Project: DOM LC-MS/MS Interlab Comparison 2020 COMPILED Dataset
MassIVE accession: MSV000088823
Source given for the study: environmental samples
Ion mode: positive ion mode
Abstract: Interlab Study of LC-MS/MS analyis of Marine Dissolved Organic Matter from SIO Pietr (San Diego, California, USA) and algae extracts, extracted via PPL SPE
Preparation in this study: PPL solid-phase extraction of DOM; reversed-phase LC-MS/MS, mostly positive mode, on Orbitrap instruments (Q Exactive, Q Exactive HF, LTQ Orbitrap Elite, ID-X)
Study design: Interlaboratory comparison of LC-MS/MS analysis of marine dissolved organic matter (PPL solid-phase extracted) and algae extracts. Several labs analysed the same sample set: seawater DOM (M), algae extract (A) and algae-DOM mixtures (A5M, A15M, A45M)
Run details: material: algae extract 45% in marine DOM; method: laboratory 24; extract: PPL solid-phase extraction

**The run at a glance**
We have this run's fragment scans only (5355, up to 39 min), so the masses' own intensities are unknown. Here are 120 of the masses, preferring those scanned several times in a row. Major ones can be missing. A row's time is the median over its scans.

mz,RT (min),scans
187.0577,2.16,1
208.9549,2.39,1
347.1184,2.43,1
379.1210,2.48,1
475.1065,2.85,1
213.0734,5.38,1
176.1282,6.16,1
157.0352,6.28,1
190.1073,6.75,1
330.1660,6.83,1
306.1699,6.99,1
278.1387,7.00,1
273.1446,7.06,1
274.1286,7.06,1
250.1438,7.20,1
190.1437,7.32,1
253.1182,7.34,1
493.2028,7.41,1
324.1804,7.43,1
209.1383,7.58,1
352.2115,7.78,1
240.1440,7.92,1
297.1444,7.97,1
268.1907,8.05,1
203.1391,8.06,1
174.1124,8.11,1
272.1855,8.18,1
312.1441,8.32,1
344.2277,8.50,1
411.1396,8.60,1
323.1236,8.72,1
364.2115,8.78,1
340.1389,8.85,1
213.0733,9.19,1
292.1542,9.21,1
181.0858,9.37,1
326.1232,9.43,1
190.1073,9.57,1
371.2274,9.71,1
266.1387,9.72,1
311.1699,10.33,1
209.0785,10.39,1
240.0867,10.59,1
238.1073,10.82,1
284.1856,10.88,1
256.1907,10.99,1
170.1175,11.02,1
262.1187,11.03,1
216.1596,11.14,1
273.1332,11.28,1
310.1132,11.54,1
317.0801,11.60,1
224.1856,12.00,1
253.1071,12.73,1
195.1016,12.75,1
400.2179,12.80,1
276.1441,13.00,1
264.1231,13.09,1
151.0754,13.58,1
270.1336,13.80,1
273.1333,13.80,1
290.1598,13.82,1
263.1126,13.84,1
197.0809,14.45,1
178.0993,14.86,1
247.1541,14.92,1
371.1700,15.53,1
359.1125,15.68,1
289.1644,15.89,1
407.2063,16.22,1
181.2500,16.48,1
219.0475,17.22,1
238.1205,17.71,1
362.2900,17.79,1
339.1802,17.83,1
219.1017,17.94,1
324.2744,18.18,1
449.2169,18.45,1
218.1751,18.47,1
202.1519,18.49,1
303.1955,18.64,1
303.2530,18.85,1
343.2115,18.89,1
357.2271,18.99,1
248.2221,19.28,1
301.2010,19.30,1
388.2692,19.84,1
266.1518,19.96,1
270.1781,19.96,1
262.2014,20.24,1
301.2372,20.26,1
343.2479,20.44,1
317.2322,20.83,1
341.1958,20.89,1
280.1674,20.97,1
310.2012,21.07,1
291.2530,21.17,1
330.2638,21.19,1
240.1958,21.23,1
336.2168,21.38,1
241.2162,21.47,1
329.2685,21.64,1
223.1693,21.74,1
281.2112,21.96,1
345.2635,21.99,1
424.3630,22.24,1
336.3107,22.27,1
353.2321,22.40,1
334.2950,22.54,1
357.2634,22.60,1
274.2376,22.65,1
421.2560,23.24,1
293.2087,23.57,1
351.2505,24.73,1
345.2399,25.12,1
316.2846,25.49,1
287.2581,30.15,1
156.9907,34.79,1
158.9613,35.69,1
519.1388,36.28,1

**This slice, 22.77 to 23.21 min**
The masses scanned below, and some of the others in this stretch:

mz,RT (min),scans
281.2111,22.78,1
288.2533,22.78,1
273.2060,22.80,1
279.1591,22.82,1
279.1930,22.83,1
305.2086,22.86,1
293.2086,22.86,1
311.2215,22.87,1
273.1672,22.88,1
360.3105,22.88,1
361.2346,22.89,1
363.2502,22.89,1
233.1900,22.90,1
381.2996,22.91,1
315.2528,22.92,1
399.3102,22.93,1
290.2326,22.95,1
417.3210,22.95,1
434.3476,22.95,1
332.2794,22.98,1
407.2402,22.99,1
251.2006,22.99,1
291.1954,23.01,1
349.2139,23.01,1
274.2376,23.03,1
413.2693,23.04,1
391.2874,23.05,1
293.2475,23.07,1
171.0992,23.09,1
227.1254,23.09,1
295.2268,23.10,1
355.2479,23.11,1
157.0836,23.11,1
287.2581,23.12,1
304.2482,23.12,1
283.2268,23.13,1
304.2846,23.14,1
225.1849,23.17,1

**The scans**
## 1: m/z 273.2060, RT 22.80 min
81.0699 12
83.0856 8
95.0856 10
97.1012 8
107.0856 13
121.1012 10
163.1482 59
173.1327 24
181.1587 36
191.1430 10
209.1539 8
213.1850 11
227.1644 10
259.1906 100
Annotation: Ion C15H29O4+, likely [M+H]+ of C15H28O4; structure open. Confidence 0.99. Likely class: Fatty Acyls.
Fragment ions: 81.0699 = C6H9+; 83.0856 = C6H11+; 95.0856 = C7H11+; 97.1012 = C7H13+; 107.0856 = C8H11+; 121.1012 = C9H13+; 163.1482 = C12H19+; 173.1327 = C13H17+; 181.1587 = C12H21O+ (loss of C3H8O3); 191.1430 = C13H19O+; 209.1539 = C13H21O2+; 213.1850 = C13H25O2+ (loss of C2H4O2); 227.1644 = C13H23O3+ (loss of C2H6O); 259.1906 = C14H27O4+ (loss of CH2)
Chance of each structure for C15H28O4 [M+H]+: Dimethyl brassylate, COC(=O)CCCCCCCCCCCC(=O)OC: 15%; none of these: 85%

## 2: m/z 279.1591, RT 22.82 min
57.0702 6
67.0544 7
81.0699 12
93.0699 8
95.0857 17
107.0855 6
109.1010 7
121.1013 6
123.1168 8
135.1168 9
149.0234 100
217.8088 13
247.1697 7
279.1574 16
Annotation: Ion C16H23O4+, likely [M+H]+ of C16H22O4; structure open. Confidence 0.94. Likely class: Benzene and substituted derivatives.
Fragment ions: 57.0702 = C4H9+; 67.0544 = C5H7+; 81.0699 = C6H9+; 93.0699 = C7H9+; 95.0857 = C7H11+; 107.0855 = C8H11+; 109.1010 = C8H13+; 121.1013 = C9H13+; 123.1168 = C9H15+; 135.1168 = C10H15+; 149.0234 = C8H5O3+; 279.1574 = C16H23O4+ (precursor)
Chance of each structure for C16H22O4 [M+H]+: Dibutyl phthalate, CCCCOC(=O)c1ccccc1C(=O)OCCCC: 13%; Di-tert-butyl phthalate, CC(C)(C)OC(=O)c1ccccc1C(=O)OC(C)(C)C: 3%; none of these: 84%

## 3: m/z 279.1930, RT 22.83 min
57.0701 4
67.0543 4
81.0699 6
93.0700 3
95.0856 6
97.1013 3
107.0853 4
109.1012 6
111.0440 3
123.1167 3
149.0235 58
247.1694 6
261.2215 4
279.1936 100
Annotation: Composition C15H28NaO3+; not identified further. Another ion of the same compound would help confirm this.

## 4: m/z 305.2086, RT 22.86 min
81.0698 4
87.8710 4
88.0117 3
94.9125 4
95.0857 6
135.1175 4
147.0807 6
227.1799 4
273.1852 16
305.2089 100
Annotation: Composition C17H30NaO3+; not identified further. Another ion of the same compound would help confirm this.

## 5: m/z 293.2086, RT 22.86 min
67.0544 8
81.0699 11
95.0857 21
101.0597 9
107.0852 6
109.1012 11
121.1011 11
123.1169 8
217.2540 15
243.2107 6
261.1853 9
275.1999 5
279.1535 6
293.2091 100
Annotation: Ion C16H30NaO3+, likely [M+Na]+ of C16H30O3; structure open. Another ion of the same compound would help confirm this. Confidence 0.84.
Fragment ions: 67.0544 = C5H7+; 81.0699 = C6H9+; 95.0857 = C7H11+; 101.0597 = C5H9O2+; 107.0852 = C8H11+; 109.1012 = C8H13+; 121.1011 = C9H13+; 123.1169 = C9H15+; 293.2091 = C16H30NaO3+ (precursor)

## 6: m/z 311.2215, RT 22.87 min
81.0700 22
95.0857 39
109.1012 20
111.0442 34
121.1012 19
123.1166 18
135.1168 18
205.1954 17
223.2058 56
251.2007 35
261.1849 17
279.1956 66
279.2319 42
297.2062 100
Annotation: Composition C18H31O4+; not identified further. Confidence 1.00.
Fragment ions: 81.0700 = C6H9+; 95.0857 = C7H11+; 109.1012 = C8H13+; 111.0442 = C6H7O2+; 121.1012 = C9H13+; 123.1166 = C9H15+; 135.1168 = C10H15+; 205.1954 = C15H25+; 223.2058 = C15H27O+ (loss of C3H4O3); 251.2007 = C16H27O2+ (loss of C2H4O2); 261.1849 = C17H25O2+; 279.1956 = C17H27O3+ (loss of CH4O); 297.2062 = C17H29O4+ (loss of CH2)

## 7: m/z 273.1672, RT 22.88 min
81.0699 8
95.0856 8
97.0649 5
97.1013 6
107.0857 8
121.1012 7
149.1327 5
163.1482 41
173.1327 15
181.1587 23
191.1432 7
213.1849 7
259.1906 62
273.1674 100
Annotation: Fragments with one fitting formula: 173.1327 C13H17+, 163.1482 C12H19+, 149.1327 C11H17+, 121.1012 C9H13+, 107.0857 C8H11+, 97.1013 C7H13+, 95.0856 C7H11+, 81.0699 C6H9+.

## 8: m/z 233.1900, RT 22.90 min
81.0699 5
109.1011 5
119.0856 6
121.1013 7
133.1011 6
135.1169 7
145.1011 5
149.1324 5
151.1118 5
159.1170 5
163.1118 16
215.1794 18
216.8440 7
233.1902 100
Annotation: Composition C16H25O+; not identified further. Confidence 1.00.
Fragment ions: 81.0699 = C6H9+; 109.1011 = C8H13+; 119.0856 = C9H11+; 121.1013 = C9H13+; 133.1011 = C10H13+; 135.1169 = C10H15+ (loss of C6H10O); 145.1011 = C11H13+ (loss of C5H12O); 149.1324 = C11H17+ (loss of C5H8O); 151.1118 = C10H15O+ (loss of C6H10); 159.1170 = C12H15+ (loss of C4H10O); 163.1118 = C11H15O+ (loss of C5H10); 215.1794 = C16H23+ (loss of H2O); 233.1902 = C16H25O+ (precursor)

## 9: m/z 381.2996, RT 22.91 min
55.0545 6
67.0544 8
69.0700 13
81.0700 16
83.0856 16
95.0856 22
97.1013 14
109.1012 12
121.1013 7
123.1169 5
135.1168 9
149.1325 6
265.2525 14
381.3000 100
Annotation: Composition C23H41O4+; not identified further. Confidence 1.00. Likely class: Glycerolipids.
Fragment ions: 55.0545 = C4H7+; 67.0544 = C5H7+; 69.0700 = C5H9+; 81.0700 = C6H9+; 83.0856 = C6H11+; 95.0856 = C7H11+; 97.1013 = C7H13+; 109.1012 = C8H13+; 121.1013 = C9H13+; 123.1169 = C9H15+; 135.1168 = C10H15+; 149.1325 = C11H17+; 265.2525 = C18H33O+; 381.3000 = C23H41O4+ (precursor)

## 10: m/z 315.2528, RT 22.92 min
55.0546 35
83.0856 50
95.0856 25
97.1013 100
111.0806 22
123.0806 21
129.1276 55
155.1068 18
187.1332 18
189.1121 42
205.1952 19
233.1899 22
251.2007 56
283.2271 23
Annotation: Ion C18H35O4+, likely [M+H]+ of C18H34O4; structure open. Confidence 0.85.
Fragment ions: 55.0546 = C4H7+; 83.0856 = C6H11+; 95.0856 = C7H11+; 97.1013 = C7H13+; 111.0806 = C7H11O+; 123.0806 = C8H11O+; 129.1276 = C8H17O+; 155.1068 = C9H15O2+; 187.1332 = C10H19O3+; 189.1121 = C9H17O4+; 205.1952 = C15H25+; 233.1899 = C16H25O+; 251.2007 = C16H27O2+; 283.2271 = C17H31O3+ (loss of CH4O)

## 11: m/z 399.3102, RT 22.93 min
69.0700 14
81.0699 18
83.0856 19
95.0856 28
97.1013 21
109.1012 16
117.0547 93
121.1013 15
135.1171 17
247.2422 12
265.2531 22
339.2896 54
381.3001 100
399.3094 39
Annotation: Ion formula probably C23H43O5+.
Fragment ions: 69.0700 = C5H9+; 81.0699 = C6H9+; 83.0856 = C6H11+; 95.0856 = C7H11+; 97.1013 = C7H13+; 109.1012 = C8H13+; 117.0547 = C5H9O3+; 121.1013 = C9H13+; 135.1171 = C10H15+; 247.2422 = C18H31+; 265.2531 = C18H33O+; 339.2896 = C21H39O3+ (loss of C2H4O2); 381.3001 = C23H41O4+ (loss of H2O); 399.3094 = C23H43O5+ (precursor)

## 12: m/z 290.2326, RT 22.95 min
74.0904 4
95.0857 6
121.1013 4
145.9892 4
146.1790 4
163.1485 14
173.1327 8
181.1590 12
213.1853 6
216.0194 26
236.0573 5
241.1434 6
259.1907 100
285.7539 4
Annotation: Ion C15H32NO4+, likely [M+NH4]+ of C15H28O4; structure open. Confidence 0.97.
Fragment ions: 95.0857 = C7H11+; 121.1013 = C9H13+; 163.1485 = C12H19+; 173.1327 = C13H17+; 181.1590 = C12H21O+; 213.1853 = C13H25O2+ (loss of C2H7NO2); 259.1907 = C14H27O4+ (loss of CH5N)

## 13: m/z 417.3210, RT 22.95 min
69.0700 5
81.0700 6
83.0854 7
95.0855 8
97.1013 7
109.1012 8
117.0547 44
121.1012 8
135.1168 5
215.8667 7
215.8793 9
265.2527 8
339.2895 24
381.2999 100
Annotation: Ion formula probably C23H45O6+.
Fragment ions: 69.0700 = C5H9+; 81.0700 = C6H9+; 83.0854 = C6H11+; 95.0855 = C7H11+; 97.1013 = C7H13+; 109.1012 = C8H13+; 117.0547 = C5H9O3+; 121.1012 = C9H13+; 135.1168 = C10H15+; 265.2527 = C18H33O+; 339.2895 = C21H39O3+ (loss of C2H6O3); 381.2999 = C23H41O4+ (loss of 2 H2O)

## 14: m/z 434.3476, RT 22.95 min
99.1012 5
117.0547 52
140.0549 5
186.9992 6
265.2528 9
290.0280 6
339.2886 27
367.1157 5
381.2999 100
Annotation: Ion formula probably C23H48NO6+.
Fragment ions: 117.0547 = C5H9O3+; 381.2999 = C23H41O4+ (loss of 2 H2O + NH3)

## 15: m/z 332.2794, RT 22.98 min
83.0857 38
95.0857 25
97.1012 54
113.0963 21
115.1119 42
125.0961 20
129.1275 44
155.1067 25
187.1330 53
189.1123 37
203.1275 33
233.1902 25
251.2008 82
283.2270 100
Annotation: Ion C18H38NO4+, likely [M+NH4]+ of C18H34O4; structure open. Confidence 0.88.
Fragment ions: 83.0857 = C6H11+; 95.0857 = C7H11+; 97.1012 = C7H13+; 113.0963 = C7H13O+; 115.1119 = C7H15O+; 125.0961 = C8H13O+; 129.1275 = C8H17O+; 155.1067 = C9H15O2+; 187.1330 = C10H19O3+; 189.1123 = C9H17O4+; 203.1275 = C10H19O4+; 233.1902 = C16H25O+; 251.2008 = C16H27O2+; 283.2270 = C17H31O3+

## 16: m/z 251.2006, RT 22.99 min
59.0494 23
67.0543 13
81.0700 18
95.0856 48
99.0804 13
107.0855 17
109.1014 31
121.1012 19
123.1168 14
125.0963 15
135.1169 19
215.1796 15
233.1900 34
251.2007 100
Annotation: Composition C16H27O2+; not identified further. Confidence 1.00.
Fragment ions: 59.0494 = C3H7O+; 67.0543 = C5H7+; 81.0700 = C6H9+; 95.0856 = C7H11+; 99.0804 = C6H11O+; 107.0855 = C8H11+; 109.1014 = C8H13+; 121.1012 = C9H13+; 123.1168 = C9H15+; 125.0963 = C8H13O+; 135.1169 = C10H15+; 215.1796 = C16H23+ (loss of 2 H2O); 233.1900 = C16H25O+ (loss of H2O); 251.2007 = C16H27O2+ (precursor)

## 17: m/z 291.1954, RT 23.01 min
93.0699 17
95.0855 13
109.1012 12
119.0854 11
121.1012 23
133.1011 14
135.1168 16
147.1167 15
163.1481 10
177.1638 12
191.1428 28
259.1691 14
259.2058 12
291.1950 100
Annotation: Composition C18H27O3+; not identified further. Confidence 0.99.
Fragment ions: 93.0699 = C7H9+; 95.0855 = C7H11+; 109.1012 = C8H13+; 119.0854 = C9H11+; 121.1012 = C9H13+; 133.1011 = C10H13+; 135.1168 = C10H15+; 147.1167 = C11H15+; 163.1481 = C12H19+; 177.1638 = C13H21+; 191.1428 = C13H19O+; 259.1691 = C17H23O2+ (loss of CH4O); 291.1950 = C18H27O3+ (precursor)

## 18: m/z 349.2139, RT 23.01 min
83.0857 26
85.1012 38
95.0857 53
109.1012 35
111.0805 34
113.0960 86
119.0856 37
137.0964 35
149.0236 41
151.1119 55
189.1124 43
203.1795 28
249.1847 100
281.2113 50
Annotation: Ion formula probably C19H34KO3+. Another ion of the same compound would help confirm this. Confidence 0.51.
Fragment ions: 83.0857 = C6H11+; 85.1012 = C6H13+; 95.0857 = C7H11+; 109.1012 = C8H13+; 111.0805 = C7H11O+; 113.0960 = C7H13O+; 119.0856 = C9H11+; 137.0964 = C9H13O+; 151.1119 = C10H15O+; 203.1795 = C15H23+; 249.1847 = C16H25O2+; 281.2113 = C17H29O3+ (loss of C2H5K)

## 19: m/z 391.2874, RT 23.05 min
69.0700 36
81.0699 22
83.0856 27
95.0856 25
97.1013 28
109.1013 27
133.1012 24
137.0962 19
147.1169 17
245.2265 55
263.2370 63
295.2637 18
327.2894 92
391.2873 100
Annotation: Fragments with one fitting formula: 147.1169 C11H15+, 137.0962 C9H13O+, 133.1012 C10H13+, 109.1013 C8H13+, 97.1013 C7H13+, 95.0856 C7H11+, 83.0856 C6H11+, 81.0699 C6H9+, 69.0700 C5H9+. Ranked ion formulas (unconfirmed): C21H43O4S+ 0.42.

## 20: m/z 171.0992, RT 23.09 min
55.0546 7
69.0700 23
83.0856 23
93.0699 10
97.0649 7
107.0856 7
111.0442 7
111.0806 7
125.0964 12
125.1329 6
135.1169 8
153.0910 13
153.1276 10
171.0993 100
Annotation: Fragments with one fitting formula: 111.0442 C6H7O2+, 97.0649 C6H9O+.

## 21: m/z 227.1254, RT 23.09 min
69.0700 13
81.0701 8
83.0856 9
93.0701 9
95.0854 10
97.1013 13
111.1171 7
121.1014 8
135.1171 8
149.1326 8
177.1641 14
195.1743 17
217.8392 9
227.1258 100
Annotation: Ion C10H20NaO4+, likely [M+Na]+ of C10H20O4; structure open. Confidence 0.84.
Fragment ions: 69.0700 = C5H9+; 81.0701 = C6H9+; 83.0856 = C6H11+; 93.0701 = C7H9+; 95.0854 = C7H11+; 97.1013 = C7H13+; 111.1171 = C8H15+; 121.1014 = C9H13+; 135.1171 = C10H15+; 227.1258 = C10H20NaO4+ (precursor)

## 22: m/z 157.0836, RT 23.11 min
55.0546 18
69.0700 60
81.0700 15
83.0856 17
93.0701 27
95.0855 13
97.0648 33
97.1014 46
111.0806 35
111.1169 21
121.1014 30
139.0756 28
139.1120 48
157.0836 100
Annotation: Ion C6H14NaO3+, likely [M+Na]+ of C6H14O3; structure open.

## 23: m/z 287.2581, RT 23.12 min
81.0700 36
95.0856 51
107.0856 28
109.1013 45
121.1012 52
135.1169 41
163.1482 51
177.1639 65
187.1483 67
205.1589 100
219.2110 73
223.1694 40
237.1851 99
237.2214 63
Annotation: Ion C17H35O3+, likely [M+H]+ of C17H34O3; structure open. Confidence 0.97. Likely class: Fatty Acyls.
Fragment ions: 81.0700 = C6H9+; 95.0856 = C7H11+; 107.0856 = C8H11+; 109.1013 = C8H13+; 121.1012 = C9H13+; 135.1169 = C10H15+; 219.2110 = C16H27+; 237.2214 = C16H29O+

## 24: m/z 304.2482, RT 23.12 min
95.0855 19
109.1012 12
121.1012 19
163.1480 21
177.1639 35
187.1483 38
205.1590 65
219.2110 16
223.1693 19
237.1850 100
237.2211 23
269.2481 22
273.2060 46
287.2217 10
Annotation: Ion C16H34NO4+, likely [M+NH4]+ of C16H30O4; structure open. Confidence 1.00. Likely class: Fatty Acyls.
Fragment ions: 95.0855 = C7H11+; 109.1012 = C8H13+; 121.1012 = C9H13+; 163.1480 = C12H19+; 177.1639 = C13H21+; 187.1483 = C14H19+; 205.1590 = C14H21O+; 223.1693 = C14H23O2+; 237.1850 = C15H25O2+; 273.2060 = C15H29O4+ (loss of CH5N); 287.2217 = C16H31O4+ (loss of NH3)

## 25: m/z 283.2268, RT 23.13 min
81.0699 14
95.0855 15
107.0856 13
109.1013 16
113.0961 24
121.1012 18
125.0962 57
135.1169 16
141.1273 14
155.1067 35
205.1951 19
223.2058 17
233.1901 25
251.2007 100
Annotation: Tentatively the lipid FA 16:2;O methyl ester (C17H30O3, [M+H]+). Confidence 0.82.
Fragment ions: 81.0699 = C6H9+; 95.0855 = C7H11+; 107.0856 = C8H11+; 109.1013 = C8H13+; 113.0961 = C7H13O+; 121.1012 = C9H13+; 125.0962 = C8H13O+; 135.1169 = C10H15+; 141.1273 = C9H17O+; 155.1067 = C9H15O2+; 205.1951 = C15H25+ (loss of C2H6O3); 223.2058 = C15H27O+ (loss of C2H4O2); 233.1901 = C16H25O+; 251.2007 = C16H27O2+ (loss of CH4O)

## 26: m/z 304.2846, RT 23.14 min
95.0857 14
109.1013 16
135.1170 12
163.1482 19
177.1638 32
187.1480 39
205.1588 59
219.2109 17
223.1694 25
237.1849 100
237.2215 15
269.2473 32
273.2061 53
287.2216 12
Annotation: Comes out with scan 23, and together they fit one molecule, C17H34O3, as [M+H]+ there and [M+NH4]+ here. That would make the ion C17H38NO3+.

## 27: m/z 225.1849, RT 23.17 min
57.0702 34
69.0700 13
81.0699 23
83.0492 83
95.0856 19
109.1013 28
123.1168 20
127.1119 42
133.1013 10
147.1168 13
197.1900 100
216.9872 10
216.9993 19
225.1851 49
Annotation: Composition C14H25O2+; not identified further. Confidence 1.00.
Fragment ions: 57.0702 = C4H9+; 69.0700 = C5H9+; 81.0699 = C6H9+; 83.0492 = C5H7O+; 95.0856 = C7H11+; 109.1013 = C8H13+; 123.1168 = C9H15+; 127.1119 = C8H15O+ (loss of C6H10O); 147.1168 = C11H15+; 197.1900 = C13H25O+ (loss of CO); 225.1851 = C14H25O2+ (precursor)

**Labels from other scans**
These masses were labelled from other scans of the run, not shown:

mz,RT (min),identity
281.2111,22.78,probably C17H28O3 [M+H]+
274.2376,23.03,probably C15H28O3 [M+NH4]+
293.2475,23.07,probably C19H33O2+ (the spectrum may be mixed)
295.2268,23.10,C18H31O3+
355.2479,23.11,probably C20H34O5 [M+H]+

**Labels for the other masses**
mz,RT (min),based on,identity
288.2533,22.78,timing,probably [M+NH4]+ of the molecule that gives 293.2086 (C16H30O3)
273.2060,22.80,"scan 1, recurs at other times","probably C15H28O4 [M+H]+ (perhaps background, or a peak's tail)"
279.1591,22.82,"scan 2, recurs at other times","probably C16H22O4 [M+H]+ (perhaps background, or a peak's tail)"
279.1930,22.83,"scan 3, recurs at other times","probably C15H28NaO3+ (perhaps background, or a peak's tail)"
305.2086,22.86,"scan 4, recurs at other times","probably C17H30NaO3+ (perhaps background, or a peak's tail)"
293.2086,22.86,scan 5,probably C16H30O3 [M+Na]+
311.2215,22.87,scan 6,C18H31O4+
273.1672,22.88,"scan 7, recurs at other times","unknown (perhaps background, or a peak's tail)"
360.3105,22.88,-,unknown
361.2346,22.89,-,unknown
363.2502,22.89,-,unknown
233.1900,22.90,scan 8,C16H25O+
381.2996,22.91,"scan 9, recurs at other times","C23H41O4+ (perhaps background, or a peak's tail)"
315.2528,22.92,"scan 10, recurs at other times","probably C18H34O4 [M+H]+ (perhaps background, or a peak's tail)"
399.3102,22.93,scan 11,tentatively C23H43O5+
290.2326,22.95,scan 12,probably C15H28O4 [M+NH4]+
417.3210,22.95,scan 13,tentatively C23H45O6+
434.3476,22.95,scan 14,tentatively C23H48NO6+
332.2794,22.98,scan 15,probably C18H34O4 [M+NH4]+
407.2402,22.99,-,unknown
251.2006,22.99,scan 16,C16H27O2+
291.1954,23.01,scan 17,C18H27O3+
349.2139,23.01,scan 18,tentatively C19H34KO3+
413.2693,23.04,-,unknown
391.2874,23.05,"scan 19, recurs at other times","unknown (perhaps background, or a peak's tail)"
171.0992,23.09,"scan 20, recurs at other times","unknown (perhaps background, or a peak's tail)"
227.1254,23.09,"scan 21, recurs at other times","probably C10H20O4 [M+Na]+ (perhaps background, or a peak's tail)"
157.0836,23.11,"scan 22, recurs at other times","probably C6H14O3 [M+Na]+ (perhaps background, or a peak's tail)"
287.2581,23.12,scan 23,probably C17H34O3 [M+H]+
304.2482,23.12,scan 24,probably C16H30O4 [M+NH4]+
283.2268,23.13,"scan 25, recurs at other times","tentatively FA 16:2;O methyl ester, C17H30O3 [M+H]+ (perhaps background, or a peak's tail)"
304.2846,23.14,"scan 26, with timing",probably [M+NH4]+ of the molecule that gives 287.2581 (C17H34O3)
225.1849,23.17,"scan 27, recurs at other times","C14H25O2+ (perhaps background, or a peak's tail)"

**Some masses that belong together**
- At 22.86 min, 2 masses probably come from one molecule, C16H30O3: 293.2086 [M+Na]+ and 288.2533 [M+NH4]+.
- At 23.12 min, 2 masses probably come from one molecule, C17H34O3: 287.2581 [M+H]+ and 304.2846 [M+NH4]+.